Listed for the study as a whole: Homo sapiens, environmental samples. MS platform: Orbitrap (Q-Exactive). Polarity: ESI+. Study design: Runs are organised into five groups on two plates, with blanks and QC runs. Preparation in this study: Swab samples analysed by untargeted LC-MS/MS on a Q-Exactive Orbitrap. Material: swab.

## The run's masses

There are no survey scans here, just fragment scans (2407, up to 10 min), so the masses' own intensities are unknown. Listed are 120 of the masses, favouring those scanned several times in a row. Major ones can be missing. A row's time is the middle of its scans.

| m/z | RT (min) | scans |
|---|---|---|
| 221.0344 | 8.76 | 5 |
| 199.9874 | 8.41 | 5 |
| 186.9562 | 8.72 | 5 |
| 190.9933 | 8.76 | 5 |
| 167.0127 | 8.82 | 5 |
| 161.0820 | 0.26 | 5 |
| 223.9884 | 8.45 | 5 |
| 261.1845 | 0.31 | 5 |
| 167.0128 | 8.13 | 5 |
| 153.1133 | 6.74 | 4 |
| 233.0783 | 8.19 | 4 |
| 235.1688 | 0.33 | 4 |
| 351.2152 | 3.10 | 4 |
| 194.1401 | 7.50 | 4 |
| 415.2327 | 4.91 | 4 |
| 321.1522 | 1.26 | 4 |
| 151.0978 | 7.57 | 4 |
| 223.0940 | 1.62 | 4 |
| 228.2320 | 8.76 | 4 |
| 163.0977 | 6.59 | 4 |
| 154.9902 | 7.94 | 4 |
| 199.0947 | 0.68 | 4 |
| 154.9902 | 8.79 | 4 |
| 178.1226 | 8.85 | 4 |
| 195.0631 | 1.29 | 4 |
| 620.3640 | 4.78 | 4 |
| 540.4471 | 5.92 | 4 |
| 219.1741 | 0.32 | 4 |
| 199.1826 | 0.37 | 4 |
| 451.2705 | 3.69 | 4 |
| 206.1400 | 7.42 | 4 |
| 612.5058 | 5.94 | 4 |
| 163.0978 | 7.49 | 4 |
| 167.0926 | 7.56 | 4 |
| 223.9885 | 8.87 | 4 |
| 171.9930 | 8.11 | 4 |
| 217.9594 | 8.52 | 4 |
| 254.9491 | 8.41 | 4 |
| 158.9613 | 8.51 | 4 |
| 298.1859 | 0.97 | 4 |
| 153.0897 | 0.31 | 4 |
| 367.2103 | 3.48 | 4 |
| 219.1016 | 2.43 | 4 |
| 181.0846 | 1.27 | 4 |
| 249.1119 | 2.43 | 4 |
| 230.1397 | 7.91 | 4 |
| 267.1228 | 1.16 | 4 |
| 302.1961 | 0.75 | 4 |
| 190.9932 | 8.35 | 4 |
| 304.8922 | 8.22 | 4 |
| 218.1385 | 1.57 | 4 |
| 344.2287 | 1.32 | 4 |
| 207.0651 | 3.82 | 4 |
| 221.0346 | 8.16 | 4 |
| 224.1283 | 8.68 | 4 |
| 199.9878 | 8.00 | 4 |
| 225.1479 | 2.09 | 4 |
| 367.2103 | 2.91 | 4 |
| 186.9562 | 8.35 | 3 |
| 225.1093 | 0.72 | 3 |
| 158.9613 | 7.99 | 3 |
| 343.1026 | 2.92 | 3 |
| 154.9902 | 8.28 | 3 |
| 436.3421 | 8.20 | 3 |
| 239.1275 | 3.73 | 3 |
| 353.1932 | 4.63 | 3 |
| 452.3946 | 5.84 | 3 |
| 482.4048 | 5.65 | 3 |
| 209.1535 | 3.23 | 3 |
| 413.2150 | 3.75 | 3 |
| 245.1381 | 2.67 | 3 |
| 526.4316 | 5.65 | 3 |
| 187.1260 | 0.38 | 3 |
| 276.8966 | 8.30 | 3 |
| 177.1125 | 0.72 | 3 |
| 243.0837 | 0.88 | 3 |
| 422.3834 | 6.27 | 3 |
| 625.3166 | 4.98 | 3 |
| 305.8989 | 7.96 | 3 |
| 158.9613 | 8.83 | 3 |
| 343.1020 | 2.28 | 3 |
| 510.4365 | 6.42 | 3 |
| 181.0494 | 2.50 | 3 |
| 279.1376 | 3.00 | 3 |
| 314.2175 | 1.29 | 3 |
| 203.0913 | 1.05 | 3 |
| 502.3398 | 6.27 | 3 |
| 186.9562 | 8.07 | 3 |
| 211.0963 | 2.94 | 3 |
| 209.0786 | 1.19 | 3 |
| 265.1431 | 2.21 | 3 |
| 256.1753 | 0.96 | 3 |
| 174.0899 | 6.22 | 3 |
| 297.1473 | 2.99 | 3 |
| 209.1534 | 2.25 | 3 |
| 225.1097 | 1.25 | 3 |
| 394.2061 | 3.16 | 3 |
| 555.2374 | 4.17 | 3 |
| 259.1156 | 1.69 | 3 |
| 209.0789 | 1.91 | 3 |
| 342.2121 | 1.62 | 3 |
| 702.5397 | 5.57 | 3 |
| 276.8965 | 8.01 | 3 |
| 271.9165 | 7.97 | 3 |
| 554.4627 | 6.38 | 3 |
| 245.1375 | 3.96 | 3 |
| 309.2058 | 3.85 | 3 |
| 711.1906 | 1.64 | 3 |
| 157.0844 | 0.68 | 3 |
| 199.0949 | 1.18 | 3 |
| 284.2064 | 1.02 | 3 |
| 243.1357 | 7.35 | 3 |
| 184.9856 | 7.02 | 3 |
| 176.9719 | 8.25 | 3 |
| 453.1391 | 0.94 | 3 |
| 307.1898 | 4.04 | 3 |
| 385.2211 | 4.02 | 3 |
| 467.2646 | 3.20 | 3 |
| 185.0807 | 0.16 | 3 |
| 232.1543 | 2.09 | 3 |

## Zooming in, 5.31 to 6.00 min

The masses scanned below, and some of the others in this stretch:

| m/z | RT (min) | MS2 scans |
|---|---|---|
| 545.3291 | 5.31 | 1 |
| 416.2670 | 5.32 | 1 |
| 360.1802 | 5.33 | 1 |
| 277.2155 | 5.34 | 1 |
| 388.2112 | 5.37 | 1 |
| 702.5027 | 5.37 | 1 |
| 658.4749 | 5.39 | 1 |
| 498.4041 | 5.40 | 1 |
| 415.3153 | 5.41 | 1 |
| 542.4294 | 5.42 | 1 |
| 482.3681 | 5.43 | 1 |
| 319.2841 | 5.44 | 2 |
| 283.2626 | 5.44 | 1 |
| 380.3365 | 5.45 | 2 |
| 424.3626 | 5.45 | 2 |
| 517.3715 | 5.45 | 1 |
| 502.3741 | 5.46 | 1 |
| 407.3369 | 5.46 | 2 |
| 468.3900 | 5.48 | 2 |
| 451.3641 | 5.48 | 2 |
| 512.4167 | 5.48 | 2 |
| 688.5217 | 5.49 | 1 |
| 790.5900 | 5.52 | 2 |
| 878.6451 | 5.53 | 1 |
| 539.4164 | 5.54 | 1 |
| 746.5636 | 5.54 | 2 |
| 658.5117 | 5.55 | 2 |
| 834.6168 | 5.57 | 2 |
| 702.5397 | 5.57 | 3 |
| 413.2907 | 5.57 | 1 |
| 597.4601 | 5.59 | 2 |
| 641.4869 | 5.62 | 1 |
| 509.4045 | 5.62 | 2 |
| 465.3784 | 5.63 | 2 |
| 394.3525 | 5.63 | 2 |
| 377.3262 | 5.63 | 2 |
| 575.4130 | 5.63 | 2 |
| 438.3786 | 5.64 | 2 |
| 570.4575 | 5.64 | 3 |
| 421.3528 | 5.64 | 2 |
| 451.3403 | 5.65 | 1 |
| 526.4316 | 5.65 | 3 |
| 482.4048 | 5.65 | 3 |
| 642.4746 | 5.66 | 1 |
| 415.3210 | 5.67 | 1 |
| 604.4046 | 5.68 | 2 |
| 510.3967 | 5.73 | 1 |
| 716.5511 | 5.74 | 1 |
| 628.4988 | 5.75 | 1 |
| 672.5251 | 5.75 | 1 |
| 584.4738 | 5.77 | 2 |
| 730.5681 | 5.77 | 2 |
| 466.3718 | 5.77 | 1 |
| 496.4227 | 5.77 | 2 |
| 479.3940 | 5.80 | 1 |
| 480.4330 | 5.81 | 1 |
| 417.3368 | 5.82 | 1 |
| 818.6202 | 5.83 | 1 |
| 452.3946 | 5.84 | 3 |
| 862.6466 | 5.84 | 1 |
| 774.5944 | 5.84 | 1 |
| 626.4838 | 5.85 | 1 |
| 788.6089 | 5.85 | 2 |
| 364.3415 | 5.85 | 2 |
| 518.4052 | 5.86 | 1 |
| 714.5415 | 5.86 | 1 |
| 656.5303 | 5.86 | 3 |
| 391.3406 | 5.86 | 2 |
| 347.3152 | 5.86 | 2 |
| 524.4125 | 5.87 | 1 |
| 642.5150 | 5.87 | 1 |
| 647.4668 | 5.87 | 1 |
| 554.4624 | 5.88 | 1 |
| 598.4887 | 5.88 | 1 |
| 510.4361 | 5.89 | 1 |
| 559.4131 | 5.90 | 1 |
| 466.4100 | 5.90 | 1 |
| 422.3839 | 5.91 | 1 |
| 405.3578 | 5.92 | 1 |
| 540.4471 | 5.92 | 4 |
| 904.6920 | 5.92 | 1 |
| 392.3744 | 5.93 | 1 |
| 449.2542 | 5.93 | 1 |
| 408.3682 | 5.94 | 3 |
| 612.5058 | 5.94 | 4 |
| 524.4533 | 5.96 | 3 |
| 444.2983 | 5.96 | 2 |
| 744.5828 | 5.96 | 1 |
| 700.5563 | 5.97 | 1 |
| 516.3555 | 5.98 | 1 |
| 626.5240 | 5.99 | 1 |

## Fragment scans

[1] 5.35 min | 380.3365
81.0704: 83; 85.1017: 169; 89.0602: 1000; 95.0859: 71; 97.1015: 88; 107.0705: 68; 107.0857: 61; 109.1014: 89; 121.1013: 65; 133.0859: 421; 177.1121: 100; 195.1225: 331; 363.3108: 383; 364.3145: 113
[M+NH4]+ of C20H42O5; probably 3,6,9,12-Tetraoxatetracosan-1-ol, CCCCCCCCCCCCOCCOCCOCCOCCO or a near isomer. Estimated probability 0.79.
Assigned peaks: 363.3108: C20H43O5+; 195.1225: C8H19O5+; 121.1013: C9H13+; 109.1014: C8H13+; 107.0857: C8H11+; 107.0705: C4H11O3+; 97.1015: C7H13+; 95.0859: C7H11+; 85.1017: C6H13+; 81.0704: C6H9+

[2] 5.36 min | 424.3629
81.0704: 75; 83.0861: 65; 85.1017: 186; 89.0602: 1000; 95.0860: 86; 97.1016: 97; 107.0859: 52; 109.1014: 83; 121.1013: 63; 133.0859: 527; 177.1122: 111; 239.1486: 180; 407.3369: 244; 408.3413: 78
[M+NH4]+ of C22H46O6; probably Laureth-5, CCCCCCCCCCCCOCCOCCOCCOCCOCCO or a near isomer. Estimated probability 0.71.
Assigned peaks: 407.3369: C22H47O6+; 239.1486: C10H23O6+; 121.1013: C9H13+; 109.1014: C8H13+; 107.0859: C8H11+; 97.1016: C7H13+; 95.0860: C7H11+; 85.1017: C6H13+; 83.0861: C6H11+; 81.0704: C6H9+

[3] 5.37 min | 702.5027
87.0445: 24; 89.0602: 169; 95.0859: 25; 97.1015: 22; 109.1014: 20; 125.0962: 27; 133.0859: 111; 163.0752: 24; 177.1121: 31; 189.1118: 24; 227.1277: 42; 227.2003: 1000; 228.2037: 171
[M+NH4]+ of C34H68O13; probably CCCCCCCCCCCC(=O)OCCOCCOCCOCCOCCOCCOCCOCCOCCOCCOCCO or a near isomer. Estimated probability 0.74.
Assigned peaks: 227.2003: C14H27O2+; 227.1277: C12H19O4+; 133.0859: C6H13O3+; 89.0602: C4H9O2+

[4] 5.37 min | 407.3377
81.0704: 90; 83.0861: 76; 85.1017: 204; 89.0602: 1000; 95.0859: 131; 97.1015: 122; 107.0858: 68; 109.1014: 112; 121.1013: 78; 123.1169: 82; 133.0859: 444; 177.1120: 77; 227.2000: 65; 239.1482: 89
Elutes with scan 2, and the two masses fit one molecule, C22H46O6, as [M+NH4]+ there and [M+H]+ here. Tentatively Laureth-5, CCCCCCCCCCCCOCCOCCOCCOCCOCCO or a related isomer (C22H46O6, [M+H]+). Estimated probability 0.56. Class: Organooxygen compounds.
Assigned peaks: 239.1482: C10H23O6+; 123.1169: C9H15+; 121.1013: C9H13+; 109.1014: C8H13+; 107.0858: C8H11+; 97.1015: C7H13+; 95.0859: C7H11+; 85.1017: C6H13+; 83.0861: C6H11+; 81.0704: C6H9+
Possible structures for C22H46O6 [M+H]+ (probability): Laureth-5, CCCCCCCCCCCCOCCOCCOCCOCCOCCO (0.30); none of these (0.70)

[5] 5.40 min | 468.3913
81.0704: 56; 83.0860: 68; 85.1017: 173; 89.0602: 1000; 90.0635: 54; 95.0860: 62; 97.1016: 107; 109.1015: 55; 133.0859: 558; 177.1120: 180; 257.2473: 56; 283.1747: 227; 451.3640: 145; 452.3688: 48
C24H54NO7+; most likely C24H50O7 as [M+NH4]+. No structure assigned. Estimated probability 0.80.
Assigned peaks: 451.3640: C24H51O7+; 283.1747: C12H27O7+; 257.2473: C16H33O2+; 109.1015: C8H13+; 97.1016: C7H13+; 95.0860: C7H11+; 85.1017: C6H13+; 83.0860: C6H11+; 81.0704: C6H9+
Possible structures for C24H50O7 [M+NH4]+ (probability): Hexaethylene glycol monododecyl ether, CCCCCCCCCCCCOCCOCCOCCOCCOCCOCCO (0.38); CCCCCCCCCCC(C)OCCOCCOCCOCCOCCOCCO (in silico) (0.05); none of these (0.57)

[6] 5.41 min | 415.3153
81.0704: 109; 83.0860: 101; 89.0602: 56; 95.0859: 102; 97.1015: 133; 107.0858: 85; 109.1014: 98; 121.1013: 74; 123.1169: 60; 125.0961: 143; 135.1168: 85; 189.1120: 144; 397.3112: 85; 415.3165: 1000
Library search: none. Ranked ion formulas (unconfirmed): C22H43N2O5+ 0.32. Low-mass fragments fit 135.1168 C10H15+, 123.1169 C9H15+, 121.1013 C9H13+, 109.1014 C8H13+, 107.0858 C8H11+, 97.1015 C7H13+, 95.0859 C7H11+, 89.0602 C4H9O2+, 83.0860 C6H11+, 81.0704 C6H9+. Commonly read as 89.0602 (polyethylene glycol unit), though other structures fit.

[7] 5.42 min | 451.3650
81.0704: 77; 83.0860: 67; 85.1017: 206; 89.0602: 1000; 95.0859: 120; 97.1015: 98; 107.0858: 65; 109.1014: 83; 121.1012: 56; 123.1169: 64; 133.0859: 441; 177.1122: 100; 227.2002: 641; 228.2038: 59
Appears at about the same time as scan 5, and the two masses fit one molecule, C24H50O7, as [M+NH4]+ there and [M+H]+ here. From this scan alone: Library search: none. No confident formula. Low-mass fragments fit 133.0859 C6H13O3+, 123.1169 C9H15+, 121.1012 C9H13+, 109.1014 C8H13+, 107.0858 C8H11+, 97.1015 C7H13+, 95.0859 C7H11+, 89.0602 C4H9O2+, 85.1017 C6H13+, 83.0860 C6H11+, 81.0704 C6H9+. Commonly read as 133.0859 (polyethylene glycol unit), 89.0602 (polyethylene glycol unit), though other structures fit.

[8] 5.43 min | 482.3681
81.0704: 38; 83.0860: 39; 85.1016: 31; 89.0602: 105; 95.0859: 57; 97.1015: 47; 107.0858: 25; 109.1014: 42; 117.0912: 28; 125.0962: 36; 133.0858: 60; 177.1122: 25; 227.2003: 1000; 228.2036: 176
Tentatively CCCCCCCCCCCC(=O)OCCOCCOCCOCCOCCOCCO or a related isomer (C24H48O8, [M+NH4]+). Estimated probability 0.57. Class: Fatty Acyls.
Assigned peaks: 227.2003: C14H27O2+; 133.0858: C6H13O3+; 109.1014: C8H13+; 97.1015: C7H13+; 95.0859: C7H11+; 89.0602: C4H9O2+

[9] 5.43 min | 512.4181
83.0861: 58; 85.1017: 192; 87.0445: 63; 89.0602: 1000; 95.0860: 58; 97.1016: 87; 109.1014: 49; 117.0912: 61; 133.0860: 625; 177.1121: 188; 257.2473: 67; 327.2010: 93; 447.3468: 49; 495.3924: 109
Tentatively Dodecylheptaglycol, CCCCCCCCCCCCOCCOCCOCCOCCOCCOCCOCCO or a related isomer (C26H54O8, [M+NH4]+). Estimated probability 0.69.
Assigned peaks: 327.2010: C14H31O8+; 257.2473: C16H33O2+; 177.1121: C8H17O4+; 133.0860: C6H13O3+; 117.0912: C6H13O2+; 109.1014: C8H13+; 97.1016: C7H13+; 95.0860: C7H11+; 89.0602: C4H9O2+; 87.0445: C4H7O2+; 85.1017: C6H13+; 83.0861: C6H11+

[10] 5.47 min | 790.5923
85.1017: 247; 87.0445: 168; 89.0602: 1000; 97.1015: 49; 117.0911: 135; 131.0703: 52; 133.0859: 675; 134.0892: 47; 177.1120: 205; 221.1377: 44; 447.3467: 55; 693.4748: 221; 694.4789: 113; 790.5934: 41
Tentatively CCCCCCCCCCCCCOCCOCCOCCOCCOCCOCCOCCOCCOCCOCCOCCOCCOCCO or a related isomer (C39H80O14, [M+NH4]+). Estimated probability 0.52. Class: Organooxygen compounds.
Assigned peaks: 790.5934: precursor; 221.1377: C10H21O5+; 177.1120: C8H17O4+; 133.0859: C6H13O3+; 131.0703: C6H11O3+; 117.0911: C6H13O2+; 97.1015: C7H13+; 89.0602: C4H9O2+; 87.0445: C4H7O2+; 85.1017: C6H13+
Possible structures for C39H80O14 [M+NH4]+ (probability): CCCCCCCCCCCCCOCCOCCOCCOCCOCCOCCOCCOCCOCCOCCOCCOCCOCCO (0.34); CC(C)CCCCCCCCCCOCCOCCOCCOCCOCCOCCOCCOCCOCCOCCOCCOCCOCCO (0.05); none of these (0.61)

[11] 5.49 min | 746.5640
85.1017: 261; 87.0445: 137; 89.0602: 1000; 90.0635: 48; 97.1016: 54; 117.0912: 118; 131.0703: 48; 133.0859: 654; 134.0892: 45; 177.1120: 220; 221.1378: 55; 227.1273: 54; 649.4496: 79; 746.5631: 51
Tentatively CCCCCCCCCCCCCOCCOCCOCCOCCOCCOCCOCCOCCOCCOCCOCCOCCO or a related isomer (C37H76O13, [M+NH4]+). Estimated probability 0.51.
Assigned peaks: 746.5631: precursor; 227.1273: C12H19O4+; 221.1378: C10H21O5+; 177.1120: C8H17O4+; 133.0859: C6H13O3+; 131.0703: C6H11O3+; 117.0912: C6H13O2+; 97.1016: C7H13+; 89.0602: C4H9O2+; 87.0445: C4H7O2+; 85.1017: C6H13+
Possible structures for C37H76O13 [M+NH4]+ (probability): CCCCCCCCCCCCCOCCOCCOCCOCCOCCOCCOCCOCCOCCOCCOCCOCCO (0.37); CC(C)CCCCCCCCCCOCCOCCOCCOCCOCCOCCOCCOCCOCCOCCOCCOCCO (0.04); none of these (0.59)

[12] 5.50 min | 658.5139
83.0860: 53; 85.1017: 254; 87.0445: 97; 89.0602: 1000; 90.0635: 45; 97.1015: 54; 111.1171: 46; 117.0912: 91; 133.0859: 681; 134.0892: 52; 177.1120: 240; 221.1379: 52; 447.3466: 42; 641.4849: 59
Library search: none. No confident formula. Low-mass fragments fit 133.0859 C6H13O3+, 117.0912 C6H13O2+, 97.1015 C7H13+, 89.0602 C4H9O2+, 87.0445 C4H7O2+, 85.1017 C6H13+, 83.0860 C6H11+. Commonly read as 133.0859 (polyethylene glycol unit), 89.0602 (polyethylene glycol unit), though other structures fit.

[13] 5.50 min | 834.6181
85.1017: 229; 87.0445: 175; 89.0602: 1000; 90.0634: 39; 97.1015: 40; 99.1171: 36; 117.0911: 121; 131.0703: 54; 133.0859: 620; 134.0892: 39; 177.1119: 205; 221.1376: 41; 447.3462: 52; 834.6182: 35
Tentatively CCCCCCCCCCCCCOCCOCCOCCOCCOCCOCCOCCOCCOCCOCCOCCOCCOCCOCCO or a related isomer (C41H84O15, [M+NH4]+). Estimated probability 0.51.
Assigned peaks: 834.6182: precursor; 447.3462: C28H47O4+; 221.1376: C10H21O5+; 177.1119: C8H17O4+; 133.0859: C6H13O3+; 131.0703: C6H11O3+; 117.0911: C6H13O2+; 89.0602: C4H9O2+; 87.0445: C4H7O2+; 85.1017: C6H13+
Possible structures for C41H84O15 [M+NH4]+ (probability): CCCCCCCCCCCCCOCCOCCOCCOCCOCCOCCOCCOCCOCCOCCOCCOCCOCCOCCO (0.37); CC(C)CCCCCCCCCCOCCOCCOCCOCCOCCOCCOCCOCCOCCOCCOCCOCCOCCOCCO (0.05); none of these (0.58)

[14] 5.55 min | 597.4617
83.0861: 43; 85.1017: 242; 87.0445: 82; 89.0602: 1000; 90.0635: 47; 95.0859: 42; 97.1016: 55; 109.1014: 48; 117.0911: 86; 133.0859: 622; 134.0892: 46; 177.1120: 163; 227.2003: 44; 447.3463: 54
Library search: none. No confident formula. Low-mass fragments fit 133.0859 C6H13O3+, 117.0911 C6H13O2+, 97.1016 C7H13+, 89.0602 C4H9O2+, 87.0445 C4H7O2+, 85.1017 C6H13+. Commonly read as 133.0859 (polyethylene glycol unit), 89.0602 (polyethylene glycol unit), though other structures fit.

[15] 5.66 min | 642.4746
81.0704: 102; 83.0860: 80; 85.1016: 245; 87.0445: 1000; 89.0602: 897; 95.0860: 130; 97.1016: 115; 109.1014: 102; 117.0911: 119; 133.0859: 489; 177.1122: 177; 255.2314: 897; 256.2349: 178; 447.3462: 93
C32H68NO11+; most likely C32H64O11 as [M+NH4]+. No structure assigned. Estimated probability 0.94.
Assigned peaks: 255.2314: C16H31O2+; 177.1122: C8H17O4+; 133.0859: C6H13O3+; 117.0911: C6H13O2+; 109.1014: C8H13+; 97.1016: C7H13+; 95.0860: C7H11+; 89.0602: C4H9O2+; 87.0445: C4H7O2+; 85.1016: C6H13+; 83.0860: C6H11+; 81.0704: C6H9+
Possible structures for C32H64O11 [M+NH4]+ (probability): CCCCCCCCCCCCOCCOCCOCCOCCOCCOCCOCCOCCOCCOC(C)=O (0.13); CCCCCCCCCCCCOCCOCCOCCOCCOCCOCCOCCOCCOCCC(=O)OC (0.12); none of these (0.75)

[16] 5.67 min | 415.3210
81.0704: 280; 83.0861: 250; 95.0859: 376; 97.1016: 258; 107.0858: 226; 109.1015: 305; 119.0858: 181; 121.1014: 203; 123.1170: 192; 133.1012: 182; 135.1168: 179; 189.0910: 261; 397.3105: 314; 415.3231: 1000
The ion is C27H43O3+. Estimated probability 1.00.
Assigned peaks: 415.3231: precursor; 397.3105: C27H41O2+; 189.0910: C12H13O2+; 135.1168: C10H15+; 133.1012: C10H13+; 123.1170: C9H15+; 121.1014: C9H13+; 119.0858: C9H11+; 109.1015: C8H13+; 107.0858: C8H11+; 97.1016: C7H13+; 95.0859: C7H11+; 83.0861: C6H11+; 81.0704: C6H9+

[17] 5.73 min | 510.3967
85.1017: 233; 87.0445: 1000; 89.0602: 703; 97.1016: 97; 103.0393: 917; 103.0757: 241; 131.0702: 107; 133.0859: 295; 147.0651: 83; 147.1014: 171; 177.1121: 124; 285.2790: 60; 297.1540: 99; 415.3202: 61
C26H56NO8+; most likely C26H52O8 as [M+NH4]+. No structure assigned. Estimated probability 0.95.
Assigned peaks: 297.1540: C12H25O8+; 285.2790: C18H37O2+; 177.1121: C8H17O4+; 147.1014: C7H15O3+; 147.0651: C6H11O4+; 133.0859: C6H13O3+; 131.0702: C6H11O3+; 103.0757: C5H11O2+; 103.0393: C4H7O3+; 97.1016: C7H13+; 89.0602: C4H9O2+; 87.0445: C4H7O2+; 85.1017: C6H13+
Possible structures for C26H52O8 [M+NH4]+ (probability): CCCCCCCCCCCCCCOCCOCCOCCOCCOCCOCC(=O)O (0.13); none of these (0.87)

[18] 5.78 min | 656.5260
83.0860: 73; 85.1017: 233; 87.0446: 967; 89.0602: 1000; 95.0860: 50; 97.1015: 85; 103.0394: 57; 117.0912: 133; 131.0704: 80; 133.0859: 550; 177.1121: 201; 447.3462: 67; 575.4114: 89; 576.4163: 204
C34H74NO10+; most likely C34H70O10 as [M+NH4]+. No structure assigned. Estimated probability 0.92.
Assigned peaks: 131.0704: C6H11O3+; 117.0912: C6H13O2+; 103.0394: C4H7O3+; 97.1015: C7H13+; 95.0860: C7H11+; 87.0446: C4H7O2+; 85.1017: C6H13+; 83.0860: C6H11+
Possible structures for C34H70O10 [M+NH4]+ (probability): CCCCCCCCCCCCCCCCOCCOCCOCCOCCOCCOCCOCCOCCOCCO (0.46); none of these (0.54)

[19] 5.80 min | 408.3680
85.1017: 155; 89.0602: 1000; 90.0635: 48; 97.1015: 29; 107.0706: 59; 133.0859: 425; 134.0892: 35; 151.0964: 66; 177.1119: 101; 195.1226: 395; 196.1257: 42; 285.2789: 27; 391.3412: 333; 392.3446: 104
Tentatively 2-[2-[2-(2-tetradecoxyethoxy)ethoxy]ethoxy]ethanol, CCCCCCCCCCCCCCOCCOCCOCCOCCO or a related isomer (C22H46O5, [M+NH4]+). Estimated probability 0.69. Class: Organooxygen compounds.
Assigned peaks: 391.3412: C22H47O5+; 195.1226: C8H19O5+; 151.0964: C6H15O4+; 107.0706: C4H11O3+; 85.1017: C6H13+

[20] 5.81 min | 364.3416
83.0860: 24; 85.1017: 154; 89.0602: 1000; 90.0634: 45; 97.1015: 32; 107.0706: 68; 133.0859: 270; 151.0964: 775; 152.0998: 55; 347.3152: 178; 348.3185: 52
Tentatively 2-[2-(2-tetradecoxyethoxy)ethoxy]ethanol, CCCCCCCCCCCCCCOCCOCCOCCO or a related isomer (C20H42O4, [M+NH4]+). Estimated probability 0.61.
Assigned peaks: 347.3152: C20H43O4+; 151.0964: C6H15O4+; 107.0706: C4H11O3+; 85.1017: C6H13+

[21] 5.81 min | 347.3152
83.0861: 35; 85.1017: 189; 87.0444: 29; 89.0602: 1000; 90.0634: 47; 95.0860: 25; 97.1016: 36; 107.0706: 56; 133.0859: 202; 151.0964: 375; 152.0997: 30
Elutes with scan 20, and together they fit one molecule, C20H42O4, as [M+NH4]+ there and [M+H]+ here. So this ion is probably C20H43O4+.
Assigned peaks: 151.0964: C6H15O4+; 107.0706: C4H11O3+; 85.1017: C6H13+

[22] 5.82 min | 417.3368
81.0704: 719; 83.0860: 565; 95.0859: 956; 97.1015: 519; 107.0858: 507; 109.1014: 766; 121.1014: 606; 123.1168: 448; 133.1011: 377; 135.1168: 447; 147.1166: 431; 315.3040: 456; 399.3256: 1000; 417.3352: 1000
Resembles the [M+H-H2O]+ spectrum of 24(S)-hydroxycholesterol (CC(C)C(O)CCC(C)C1CCC2C3CC=C4CC(O)CCC4(C)C3CCC12C, m/z 385.3465); the precursor differs by +O2. That gives C27H45O3+. The scaffold is a hypothesis.
Assigned peaks: 417.3352: precursor; 399.3256: C27H43O2+; 147.1166: C11H15+; 135.1168: C10H15+; 133.1011: C10H13+; 123.1168: C9H15+; 121.1014: C9H13+; 109.1014: C8H13+; 107.0858: C8H11+; 97.1015: C7H13+; 95.0859: C7H11+; 83.0860: C6H11+; 81.0704: C6H9+

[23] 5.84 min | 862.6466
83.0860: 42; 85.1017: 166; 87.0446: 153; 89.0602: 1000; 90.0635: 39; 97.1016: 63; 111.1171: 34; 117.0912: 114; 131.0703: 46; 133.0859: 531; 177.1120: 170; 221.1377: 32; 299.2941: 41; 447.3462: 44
C43H92NO15+; most likely C43H88O15 as [M+NH4]+. No structure assigned. Estimated probability 0.96.
Assigned peaks: 447.3462: C28H47O4+; 299.2941: C19H39O2+; 177.1120: C8H17O4+; 133.0859: C6H13O3+; 131.0703: C6H11O3+; 117.0912: C6H13O2+; 97.1016: C7H13+; 89.0602: C4H9O2+; 87.0446: C4H7O2+; 85.1017: C6H13+; 83.0860: C6H11+

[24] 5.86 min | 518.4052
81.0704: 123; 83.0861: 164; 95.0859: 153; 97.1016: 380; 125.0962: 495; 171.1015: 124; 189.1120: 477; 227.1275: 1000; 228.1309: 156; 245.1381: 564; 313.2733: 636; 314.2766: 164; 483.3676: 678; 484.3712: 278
Best ion formula, uncertain: C28H56NO7+.
Assigned peaks: 483.3676: C28H51O6+; 313.2733: C19H37O3+; 245.1381: C12H21O5+; 227.1275: C12H19O4+; 189.1120: C9H17O4+; 171.1015: C9H15O3+; 97.1016: C7H13+; 95.0859: C7H11+; 83.0861: C6H11+; 81.0704: C6H9+

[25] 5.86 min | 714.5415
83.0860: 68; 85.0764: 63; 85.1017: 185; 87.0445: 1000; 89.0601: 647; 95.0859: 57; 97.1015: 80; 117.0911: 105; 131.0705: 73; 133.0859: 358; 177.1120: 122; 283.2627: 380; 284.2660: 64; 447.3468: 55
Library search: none. No confident formula. Low-mass fragments fit 133.0859 C6H13O3+, 131.0705 C6H11O3+, 117.0911 C6H13O2+, 97.1015 C7H13+, 95.0859 C7H11+, 89.0601 C4H9O2+, 87.0445 C4H7O2+, 85.1017 C6H13+, 85.0764 C4H9N2+, 83.0860 C6H11+. Commonly read as 133.0859 (polyethylene glycol unit), 89.0601 (polyethylene glycol unit), though other structures fit.

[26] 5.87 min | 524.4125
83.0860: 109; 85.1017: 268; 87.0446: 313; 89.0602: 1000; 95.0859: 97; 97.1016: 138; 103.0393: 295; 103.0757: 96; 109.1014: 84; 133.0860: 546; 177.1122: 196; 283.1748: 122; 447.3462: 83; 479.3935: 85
Best ion formula, uncertain: C27H58NO8+. This ion alone may not settle the call. Estimated probability 0.61.
Assigned peaks: 479.3935: C26H55O7+; 283.1748: C12H27O7+; 109.1014: C8H13+; 103.0757: C5H11O2+; 103.0393: C4H7O3+; 97.1016: C7H13+; 95.0859: C7H11+; 87.0446: C4H7O2+; 85.1017: C6H13+; 83.0860: C6H11+

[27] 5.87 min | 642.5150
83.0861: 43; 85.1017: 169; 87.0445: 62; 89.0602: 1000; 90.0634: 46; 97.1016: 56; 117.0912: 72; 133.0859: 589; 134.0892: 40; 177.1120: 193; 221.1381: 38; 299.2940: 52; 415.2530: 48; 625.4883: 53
Tentatively CCCCCCCCCCCCCCCOCCOCCOCCOCCOCCOCCOCCOCCOCCO or a related isomer (C33H68O10, [M+NH4]+). Estimated probability 0.52. Class: Organooxygen compounds.
Assigned peaks: 625.4883: C33H69O10+; 415.2530: C18H39O10+; 299.2940: C19H39O2+; 177.1120: C8H17O4+; 133.0859: C6H13O3+; 117.0912: C6H13O2+; 97.1016: C7H13+; 89.0602: C4H9O2+; 87.0445: C4H7O2+; 85.1017: C6H13+; 83.0861: C6H11+

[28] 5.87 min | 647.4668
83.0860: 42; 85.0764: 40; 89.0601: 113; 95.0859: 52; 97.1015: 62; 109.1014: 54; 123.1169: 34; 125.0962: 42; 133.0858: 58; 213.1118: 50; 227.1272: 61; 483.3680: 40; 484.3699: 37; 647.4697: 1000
Best ion formula, uncertain: C33H68NaO10+. This ion alone may not settle the call. Estimated probability 0.67.
Assigned peaks: 647.4697: precursor; 227.1272: C12H19O4+; 213.1118: C11H17O4+; 133.0858: C6H13O3+; 123.1169: C9H15+; 109.1014: C8H13+; 97.1015: C7H13+; 95.0859: C7H11+; 89.0601: C4H9O2+; 83.0860: C6H11+

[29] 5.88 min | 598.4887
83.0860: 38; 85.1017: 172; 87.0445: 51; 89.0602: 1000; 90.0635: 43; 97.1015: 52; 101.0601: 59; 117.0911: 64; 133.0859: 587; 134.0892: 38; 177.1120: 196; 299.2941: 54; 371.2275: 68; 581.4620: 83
Tentatively CCCCCCCCCCCCCCCOCCOCCOCCOCCOCCOCCOCCOCCO or a related isomer (C31H64O9, [M+NH4]+). Estimated probability 0.68.
Assigned peaks: 581.4620: C31H65O9+; 371.2275: C16H35O9+; 299.2941: C19H39O2+; 117.0911: C6H13O2+; 101.0601: C5H9O2+; 97.1015: C7H13+; 87.0445: C4H7O2+; 85.1017: C6H13+

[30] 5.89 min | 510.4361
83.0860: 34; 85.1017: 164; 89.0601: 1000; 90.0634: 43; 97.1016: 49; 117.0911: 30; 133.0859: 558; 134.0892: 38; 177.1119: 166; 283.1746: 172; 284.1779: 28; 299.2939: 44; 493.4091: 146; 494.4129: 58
Tentatively CCCCCCCCCCCCCCCOCCOCCOCCOCCOCCOCCO or a related isomer (C27H56O7, [M+NH4]+). Estimated probability 0.51.
Assigned peaks: 493.4091: C27H57O7+; 283.1746: C12H27O7+; 97.1016: C7H13+; 85.1017: C6H13+

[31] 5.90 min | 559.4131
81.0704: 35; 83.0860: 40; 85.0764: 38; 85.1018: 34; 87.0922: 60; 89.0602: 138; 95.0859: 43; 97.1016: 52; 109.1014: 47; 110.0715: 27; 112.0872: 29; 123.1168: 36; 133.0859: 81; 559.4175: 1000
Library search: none. No confident formula. Low-mass fragments fit 133.0859 C6H13O3+, 123.1168 C9H15+, 112.0872 C5H10N3+, 110.0715 C5H8N3+, 109.1014 C8H13+, 97.1016 C7H13+, 95.0859 C7H11+, 89.0602 C4H9O2+, 87.0922 C4H11N2+, 85.1018 C6H13+, 85.0764 C4H9N2+, 83.0860 C6H11+, 81.0704 C6H9+. Commonly read as 133.0859 (polyethylene glycol unit), 110.0715 (histidine immonium), 89.0602 (polyethylene glycol unit), though other structures fit.

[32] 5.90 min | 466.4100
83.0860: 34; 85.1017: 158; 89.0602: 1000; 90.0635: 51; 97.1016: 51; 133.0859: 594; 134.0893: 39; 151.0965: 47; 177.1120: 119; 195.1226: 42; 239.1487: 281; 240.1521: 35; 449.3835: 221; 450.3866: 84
Tentatively CCCCCCCCCCCCCCCOCCOCCOCCOCCOCCO or a related isomer (C25H52O6, [M+NH4]+). Estimated probability 0.54. Class: Organooxygen compounds.
Assigned peaks: 449.3835: C25H53O6+; 239.1487: C10H23O6+; 195.1226: C8H19O5+; 151.0965: C6H15O4+; 97.1016: C7H13+; 85.1017: C6H13+

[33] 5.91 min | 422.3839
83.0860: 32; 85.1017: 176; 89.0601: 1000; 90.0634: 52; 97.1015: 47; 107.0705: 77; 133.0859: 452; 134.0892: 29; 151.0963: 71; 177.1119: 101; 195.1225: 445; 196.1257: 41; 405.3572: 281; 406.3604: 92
Tentatively 2-[2-[2-(2-pentadecoxyethoxy)ethoxy]ethoxy]ethanol, CCCCCCCCCCCCCCCOCCOCCOCCOCCO or a related isomer (C23H48O5, [M+NH4]+). Estimated probability 0.53. Class: Organooxygen compounds.
Assigned peaks: 405.3572: C23H49O5+; 195.1225: C8H19O5+; 151.0963: C6H15O4+; 107.0705: C4H11O3+; 97.1015: C7H13+; 85.1017: C6H13+

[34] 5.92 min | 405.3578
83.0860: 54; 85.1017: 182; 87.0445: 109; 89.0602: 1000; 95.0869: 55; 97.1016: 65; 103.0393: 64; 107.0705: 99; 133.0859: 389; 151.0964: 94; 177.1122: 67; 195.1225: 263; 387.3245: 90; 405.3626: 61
Appears at about the same time as scan 33, and together they fit one molecule, C23H48O5, as [M+NH4]+ there and [M+H]+ here. Tentatively 2-[2-[2-(2-pentadecoxyethoxy)ethoxy]ethoxy]ethanol, CCCCCCCCCCCCCCCOCCOCCOCCOCCO or a related isomer (C23H48O5, [M+H]+). Estimated probability 0.67. Class: Organooxygen compounds.
Assigned peaks: 195.1225: C8H19O5+; 151.0964: C6H15O4+; 107.0705: C4H11O3+; 103.0393: C4H7O3+; 97.1016: C7H13+; 87.0445: C4H7O2+; 85.1017: C6H13+; 83.0860: C6H11+

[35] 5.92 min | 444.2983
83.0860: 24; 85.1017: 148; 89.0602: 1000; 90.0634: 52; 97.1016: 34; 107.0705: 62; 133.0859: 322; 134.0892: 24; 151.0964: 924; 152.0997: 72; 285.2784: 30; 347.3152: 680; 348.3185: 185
[M+NH4]+ of C20H42O7S; probably 2-[2-(2-tetradecoxyethoxy)ethoxy]ethyl hydrogen sulfate, CCCCCCCCCCCCCCOCCOCCOCCOS(=O)(=O)O or a near isomer. Estimated probability 0.72.
Assigned peaks: 347.3152: C20H43O4+; 151.0964: C6H15O4+; 133.0859: C6H13O3+; 107.0705: C4H11O3+; 89.0602: C4H9O2+; 85.1017: C6H13+

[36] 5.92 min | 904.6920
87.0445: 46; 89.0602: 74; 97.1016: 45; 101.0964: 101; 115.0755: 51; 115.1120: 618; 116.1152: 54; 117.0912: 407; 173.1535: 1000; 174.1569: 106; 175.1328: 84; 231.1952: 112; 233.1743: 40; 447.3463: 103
Best ion formula, uncertain: C46H98NO15+. Estimated probability 0.66. Class: Organooxygen compounds.
Assigned peaks: 447.3463: C28H47O4+; 231.1952: C13H27O3+; 175.1328: C9H19O3+; 173.1535: C10H21O2+; 117.0912: C6H13O2+; 115.1120: C7H15O+; 115.0755: C6H11O2+; 101.0964: C6H13O+; 97.1016: C7H13+; 89.0602: C4H9O2+; 87.0445: C4H7O2+
Possible structures for C46H94O15 [M+NH4]+ (probability): CCCCOCC(C)OCC(C)OCC(C)OCC(C)OCC(C)OCC(C)OCC(C)OCC(C)OCC(C)OCC(C)OCC(C)OCC(C)OCC(C)OCC(C)O (0.43); CCCCOC(C)COC(C)COC(C)COC(C)COC(C)COC(C)COC(C)COC(C)COC(C)COC(C)COC(C)COC(C)COC(C)COC(C)CO (0.09); none of these (0.48)

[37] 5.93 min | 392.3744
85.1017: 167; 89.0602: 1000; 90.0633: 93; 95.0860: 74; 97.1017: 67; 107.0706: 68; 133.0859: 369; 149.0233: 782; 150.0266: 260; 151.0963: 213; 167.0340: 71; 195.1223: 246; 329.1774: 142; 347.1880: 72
C22H50NO4+; most likely C22H46O4 as [M+NH4]+. No structure assigned. Estimated probability 0.70.
Assigned peaks: 151.0963: C6H15O4+; 107.0706: C4H11O3+; 97.1017: C7H13+; 95.0860: C7H11+; 85.1017: C6H13+
Possible structures for C22H46O4 [M+NH4]+ (probability): 2-[2-(2-hexadecoxyethoxy)ethoxy]ethanol, CCCCCCCCCCCCCCCCOCCOCCOCCO (0.41); none of these (0.59)

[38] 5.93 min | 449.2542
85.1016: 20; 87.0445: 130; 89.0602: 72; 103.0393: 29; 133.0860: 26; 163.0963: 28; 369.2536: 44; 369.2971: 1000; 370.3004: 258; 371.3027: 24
Elutes with scan 35, and the two masses fit one molecule, C20H42O7S, as [M+NH4]+ there and [M+Na]+ here. [M+Na]+ of C20H42O7S; probably 2-[2-(2-tetradecoxyethoxy)ethoxy]ethyl hydrogen sulfate, CCCCCCCCCCCCCCOCCOCCOCCOS(=O)(=O)O or a near isomer. Estimated probability 0.77.
Assigned peaks: 369.2971: C20H42NaO4+; 89.0602: C4H9O2+; 87.0445: C4H7O2+

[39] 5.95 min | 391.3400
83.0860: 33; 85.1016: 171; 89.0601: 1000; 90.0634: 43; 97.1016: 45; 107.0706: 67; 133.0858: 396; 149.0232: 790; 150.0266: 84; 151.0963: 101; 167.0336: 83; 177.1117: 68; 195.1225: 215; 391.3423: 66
Appears at about the same time as scan 19, and together they fit one molecule, C22H46O5, as [M+NH4]+ there and [M+H]+ here. That would make the ion C22H47O5+.
Assigned peaks: 391.3423: precursor; 195.1225: C8H19O5+; 151.0963: C6H15O4+; 107.0706: C4H11O3+; 97.1016: C7H13+; 85.1016: C6H13+

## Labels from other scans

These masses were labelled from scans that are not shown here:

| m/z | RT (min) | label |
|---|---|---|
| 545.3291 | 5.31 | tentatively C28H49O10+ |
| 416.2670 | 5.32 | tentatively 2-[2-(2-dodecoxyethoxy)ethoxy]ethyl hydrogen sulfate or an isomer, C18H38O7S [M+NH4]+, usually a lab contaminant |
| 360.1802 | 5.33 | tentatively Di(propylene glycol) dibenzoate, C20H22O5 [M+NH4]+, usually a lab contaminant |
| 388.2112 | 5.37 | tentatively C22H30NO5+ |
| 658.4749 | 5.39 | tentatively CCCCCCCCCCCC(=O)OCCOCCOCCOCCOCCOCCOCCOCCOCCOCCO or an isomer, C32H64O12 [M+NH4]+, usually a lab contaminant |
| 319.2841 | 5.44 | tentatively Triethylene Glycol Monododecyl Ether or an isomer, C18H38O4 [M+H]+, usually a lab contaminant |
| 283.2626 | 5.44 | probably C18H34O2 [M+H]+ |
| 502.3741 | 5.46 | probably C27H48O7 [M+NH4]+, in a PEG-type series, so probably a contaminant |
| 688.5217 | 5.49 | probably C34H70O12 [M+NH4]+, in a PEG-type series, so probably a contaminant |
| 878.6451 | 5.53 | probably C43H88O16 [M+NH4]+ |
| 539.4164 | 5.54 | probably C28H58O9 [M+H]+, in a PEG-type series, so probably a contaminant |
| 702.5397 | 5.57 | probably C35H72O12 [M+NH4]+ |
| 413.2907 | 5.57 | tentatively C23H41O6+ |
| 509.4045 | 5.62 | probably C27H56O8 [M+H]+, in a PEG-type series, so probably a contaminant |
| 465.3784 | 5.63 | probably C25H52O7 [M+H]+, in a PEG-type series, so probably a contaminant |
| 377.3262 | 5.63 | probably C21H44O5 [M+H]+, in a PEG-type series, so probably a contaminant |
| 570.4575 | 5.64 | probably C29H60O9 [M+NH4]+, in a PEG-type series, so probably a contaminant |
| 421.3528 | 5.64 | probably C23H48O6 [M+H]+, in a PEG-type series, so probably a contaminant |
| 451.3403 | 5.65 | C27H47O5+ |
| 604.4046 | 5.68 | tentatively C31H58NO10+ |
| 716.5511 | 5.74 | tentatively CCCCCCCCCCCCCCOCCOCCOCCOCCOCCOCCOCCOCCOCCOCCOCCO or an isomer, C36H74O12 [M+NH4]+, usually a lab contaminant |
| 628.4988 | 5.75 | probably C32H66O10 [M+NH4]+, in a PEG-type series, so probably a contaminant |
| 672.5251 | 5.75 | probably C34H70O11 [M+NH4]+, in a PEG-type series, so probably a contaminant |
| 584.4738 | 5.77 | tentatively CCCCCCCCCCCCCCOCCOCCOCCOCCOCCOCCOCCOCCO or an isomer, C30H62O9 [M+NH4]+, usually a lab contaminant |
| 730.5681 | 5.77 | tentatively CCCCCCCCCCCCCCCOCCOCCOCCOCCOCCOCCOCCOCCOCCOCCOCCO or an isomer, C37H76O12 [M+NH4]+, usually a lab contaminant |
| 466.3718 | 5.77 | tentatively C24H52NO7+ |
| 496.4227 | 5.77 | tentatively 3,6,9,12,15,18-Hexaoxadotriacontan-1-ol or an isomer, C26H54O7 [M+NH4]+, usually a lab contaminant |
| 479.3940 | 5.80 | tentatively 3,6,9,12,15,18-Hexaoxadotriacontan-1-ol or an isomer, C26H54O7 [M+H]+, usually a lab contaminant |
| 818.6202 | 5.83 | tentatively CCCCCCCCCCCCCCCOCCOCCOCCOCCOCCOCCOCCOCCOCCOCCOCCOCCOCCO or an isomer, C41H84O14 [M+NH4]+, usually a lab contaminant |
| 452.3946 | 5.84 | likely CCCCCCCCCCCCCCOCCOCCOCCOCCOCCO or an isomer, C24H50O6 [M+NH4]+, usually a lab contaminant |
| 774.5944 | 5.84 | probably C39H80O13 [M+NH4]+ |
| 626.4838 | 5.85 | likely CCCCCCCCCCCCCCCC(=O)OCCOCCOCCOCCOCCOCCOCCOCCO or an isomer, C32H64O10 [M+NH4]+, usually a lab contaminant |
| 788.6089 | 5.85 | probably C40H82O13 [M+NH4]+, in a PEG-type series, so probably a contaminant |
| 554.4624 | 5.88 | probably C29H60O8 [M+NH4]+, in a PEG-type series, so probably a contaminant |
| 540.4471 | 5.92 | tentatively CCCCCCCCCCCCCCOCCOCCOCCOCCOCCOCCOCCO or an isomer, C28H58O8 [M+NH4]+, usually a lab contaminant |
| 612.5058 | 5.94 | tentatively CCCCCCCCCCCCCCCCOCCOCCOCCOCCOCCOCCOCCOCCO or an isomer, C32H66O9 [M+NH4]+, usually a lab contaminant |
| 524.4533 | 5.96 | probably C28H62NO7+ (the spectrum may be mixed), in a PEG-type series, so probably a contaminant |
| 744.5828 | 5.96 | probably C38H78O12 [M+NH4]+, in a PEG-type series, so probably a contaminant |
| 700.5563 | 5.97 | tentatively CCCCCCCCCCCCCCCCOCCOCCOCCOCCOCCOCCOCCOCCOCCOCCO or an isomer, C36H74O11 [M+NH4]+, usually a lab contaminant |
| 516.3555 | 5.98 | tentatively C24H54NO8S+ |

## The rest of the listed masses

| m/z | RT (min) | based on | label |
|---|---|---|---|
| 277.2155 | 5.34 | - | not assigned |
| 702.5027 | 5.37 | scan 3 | likely CCCCCCCCCCCC(=O)OCCOCCOCCOCCOCCOCCOCCOCCOCCOCCOCCO or an isomer, C34H68O13 [M+NH4]+, usually a lab contaminant |
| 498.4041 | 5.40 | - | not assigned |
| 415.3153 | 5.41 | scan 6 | not assigned |
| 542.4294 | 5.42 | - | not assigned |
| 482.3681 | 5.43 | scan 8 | tentatively CCCCCCCCCCCC(=O)OCCOCCOCCOCCOCCOCCO or an isomer, C24H48O8 [M+NH4]+, usually a lab contaminant |
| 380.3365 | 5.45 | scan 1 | likely 3,6,9,12-Tetraoxatetracosan-1-ol or an isomer, C20H42O5 [M+NH4]+, usually a lab contaminant |
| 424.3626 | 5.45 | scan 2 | likely Laureth-5 or an isomer, C22H46O6 [M+NH4]+, usually a lab contaminant |
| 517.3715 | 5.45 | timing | probably [M+Na]+ of the molecule that gives 512.4167 (tentatively Dodecylheptaglycol or an isomer), usually a lab contaminant |
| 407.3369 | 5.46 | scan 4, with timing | probably [M+H]+ of the molecule that gives 424.3626 (likely Laureth-5 or an isomer), usually a lab contaminant |
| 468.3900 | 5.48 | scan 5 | probably C24H50O7 [M+NH4]+, in a PEG-type series, so probably a contaminant |
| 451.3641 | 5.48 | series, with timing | probably [M+H]+ of the molecule that gives 468.3900 (C24H50O7), in a PEG-type series, so probably a contaminant |
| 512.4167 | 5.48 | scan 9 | tentatively Dodecylheptaglycol or an isomer, C26H54O8 [M+NH4]+, usually a lab contaminant |
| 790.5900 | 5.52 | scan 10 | tentatively CCCCCCCCCCCCCOCCOCCOCCOCCOCCOCCOCCOCCOCCOCCOCCOCCOCCO or an isomer, C39H80O14 [M+NH4]+, usually a lab contaminant |
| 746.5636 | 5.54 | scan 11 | tentatively CCCCCCCCCCCCCOCCOCCOCCOCCOCCOCCOCCOCCOCCOCCOCCOCCO or an isomer, C37H76O13 [M+NH4]+, usually a lab contaminant |
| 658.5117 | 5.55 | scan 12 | not assigned |
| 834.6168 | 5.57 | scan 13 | tentatively CCCCCCCCCCCCCOCCOCCOCCOCCOCCOCCOCCOCCOCCOCCOCCOCCOCCOCCO or an isomer, C41H84O15 [M+NH4]+, usually a lab contaminant |
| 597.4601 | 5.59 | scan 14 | not assigned |
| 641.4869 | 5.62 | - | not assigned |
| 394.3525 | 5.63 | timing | probably [M+NH4]+ of the molecule that gives 377.3262 (C21H44O5), in a PEG-type series, so probably a contaminant |
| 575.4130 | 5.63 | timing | probably [M+Na]+ of the molecule that gives 570.4575 (C29H60O9), in a PEG-type series, so probably a contaminant |
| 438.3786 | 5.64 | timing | probably [M+NH4]+ of the molecule that gives 421.3528 (C23H48O6), in a PEG-type series, so probably a contaminant |
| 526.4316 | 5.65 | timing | probably [M+NH4]+ of the molecule that gives 509.4045 (C27H56O8), in a PEG-type series, so probably a contaminant |
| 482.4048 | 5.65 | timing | probably [M+NH4]+ of the molecule that gives 465.3784 (C25H52O7), in a PEG-type series, so probably a contaminant |
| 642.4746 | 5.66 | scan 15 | probably C32H64O11 [M+NH4]+ |
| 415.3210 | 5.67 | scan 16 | C27H43O3+ |
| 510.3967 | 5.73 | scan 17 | probably C26H52O8 [M+NH4]+ |
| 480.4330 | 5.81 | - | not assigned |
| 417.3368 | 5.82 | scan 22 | C27H45O3+ |
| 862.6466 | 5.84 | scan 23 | probably C43H88O15 [M+NH4]+ |
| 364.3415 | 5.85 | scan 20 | tentatively 2-[2-(2-tetradecoxyethoxy)ethoxy]ethanol or an isomer, C20H42O4 [M+NH4]+, usually a lab contaminant |
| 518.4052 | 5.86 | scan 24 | tentatively C28H56NO7+ |
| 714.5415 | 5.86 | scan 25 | not assigned |
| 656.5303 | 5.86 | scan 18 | probably C34H70O10 [M+NH4]+, in a PEG-type series, so probably a contaminant |
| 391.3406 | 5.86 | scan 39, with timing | probably [M+H]+ of the molecule that gives 408.3682 (C22H46O5), usually a lab contaminant |
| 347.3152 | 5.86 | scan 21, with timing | probably [M+H]+ of the molecule that gives 364.3415 (tentatively 2-[2-(2-tetradecoxyethoxy)ethoxy]ethanol or an isomer), usually a lab contaminant |
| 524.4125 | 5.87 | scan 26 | tentatively C27H58NO8+ |
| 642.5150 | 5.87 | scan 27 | tentatively CCCCCCCCCCCCCCCOCCOCCOCCOCCOCCOCCOCCOCCOCCO or an isomer, C33H68O10 [M+NH4]+, usually a lab contaminant |
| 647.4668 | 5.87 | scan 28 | tentatively C33H68NaO10+ |
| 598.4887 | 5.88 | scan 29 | tentatively CCCCCCCCCCCCCCCOCCOCCOCCOCCOCCOCCOCCOCCO or an isomer, C31H64O9 [M+NH4]+, usually a lab contaminant |
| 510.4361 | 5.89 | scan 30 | tentatively CCCCCCCCCCCCCCCOCCOCCOCCOCCOCCOCCO or an isomer, C27H56O7 [M+NH4]+, usually a lab contaminant |
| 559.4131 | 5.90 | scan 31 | not assigned |
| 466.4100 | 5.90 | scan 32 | tentatively CCCCCCCCCCCCCCCOCCOCCOCCOCCOCCO or an isomer, C25H52O6 [M+NH4]+, usually a lab contaminant |
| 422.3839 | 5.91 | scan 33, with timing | probably [M+NH4]+ of the molecule that gives 405.3578 (C23H48O5), usually a lab contaminant |
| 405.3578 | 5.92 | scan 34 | tentatively 2-[2-[2-(2-pentadecoxyethoxy)ethoxy]ethoxy]ethanol or an isomer, C23H48O5 [M+H]+, usually a lab contaminant |
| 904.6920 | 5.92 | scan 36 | tentatively C46H98NO15+ |
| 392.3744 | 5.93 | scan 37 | probably C22H46O4 [M+NH4]+, in a PEG-type series, so probably a contaminant |
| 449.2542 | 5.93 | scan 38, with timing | probably [M+Na]+ of the molecule that gives 444.2983 (C20H42O7S), usually a lab contaminant |
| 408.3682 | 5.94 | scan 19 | tentatively 2-[2-[2-(2-tetradecoxyethoxy)ethoxy]ethoxy]ethanol or an isomer, C22H46O5 [M+NH4]+, usually a lab contaminant |
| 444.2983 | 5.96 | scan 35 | likely 2-[2-(2-tetradecoxyethoxy)ethoxy]ethyl hydrogen sulfate or an isomer, C20H42O7S [M+NH4]+, usually a lab contaminant |
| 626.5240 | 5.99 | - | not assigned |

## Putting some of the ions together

- At 5.45 min, 2 masses probably come from one molecule, likely Laureth-5 or an isomer (C22H46O6), usually a lab contaminant: 424.3626 [M+NH4]+ and 407.3369 [M+H]+.
- At 5.48 min, 2 masses probably come from one molecule, C24H50O7, in a PEG-type series, so probably a contaminant: 468.3900 [M+NH4]+ and 451.3641 [M+H]+.
- At 5.48 min, 2 masses probably come from one molecule, tentatively Dodecylheptaglycol or an isomer (C26H54O8), usually a lab contaminant: 512.4167 [M+NH4]+ and 517.3715 [M+Na]+.
- At 5.62 min, 2 masses probably come from one molecule, C27H56O8, in a PEG-type series, so probably a contaminant: 509.4045 [M+H]+ and 526.4316 [M+NH4]+.
- At 5.63 min, 2 masses probably come from one molecule, C25H52O7, in a PEG-type series, so probably a contaminant: 465.3784 [M+H]+ and 482.4048 [M+NH4]+.
- At 5.63 min, 2 masses probably come from one molecule, C21H44O5, in a PEG-type series, so probably a contaminant: 377.3262 [M+H]+ and 394.3525 [M+NH4]+.
- At 5.64 min, 2 masses probably come from one molecule, C29H60O9, in a PEG-type series, so probably a contaminant: 570.4575 [M+NH4]+ and 575.4130 [M+Na]+.
- At 5.64 min, 2 masses probably come from one molecule, C23H48O6, in a PEG-type series, so probably a contaminant: 421.3528 [M+H]+ and 438.3786 [M+NH4]+.
- At 5.85 min, 2 masses probably come from one molecule, tentatively 2-[2-(2-tetradecoxyethoxy)ethoxy]ethanol or an isomer (C20H42O4), usually a lab contaminant: 364.3415 [M+NH4]+ and 347.3152 [M+H]+.
- At 5.92 min, 2 masses probably come from one molecule, tentatively 2-[2-[2-(2-pentadecoxyethoxy)ethoxy]ethoxy]ethanol or an isomer (C23H48O5), usually a lab contaminant: 405.3578 [M+H]+ and 422.3839 [M+NH4]+.
- At 5.94 min, 2 masses probably come from one molecule, tentatively 2-[2-[2-(2-tetradecoxyethoxy)ethoxy]ethoxy]ethanol or an isomer (C22H46O5), usually a lab contaminant: 408.3682 [M+NH4]+ and 391.3406 [M+H]+.
- At 5.96 min, 2 masses probably come from one molecule, likely 2-[2-(2-tetradecoxyethoxy)ethoxy]ethyl hydrogen sulfate or an isomer (C20H42O7S), usually a lab contaminant: 444.2983 [M+NH4]+ and 449.2542 [M+Na]+.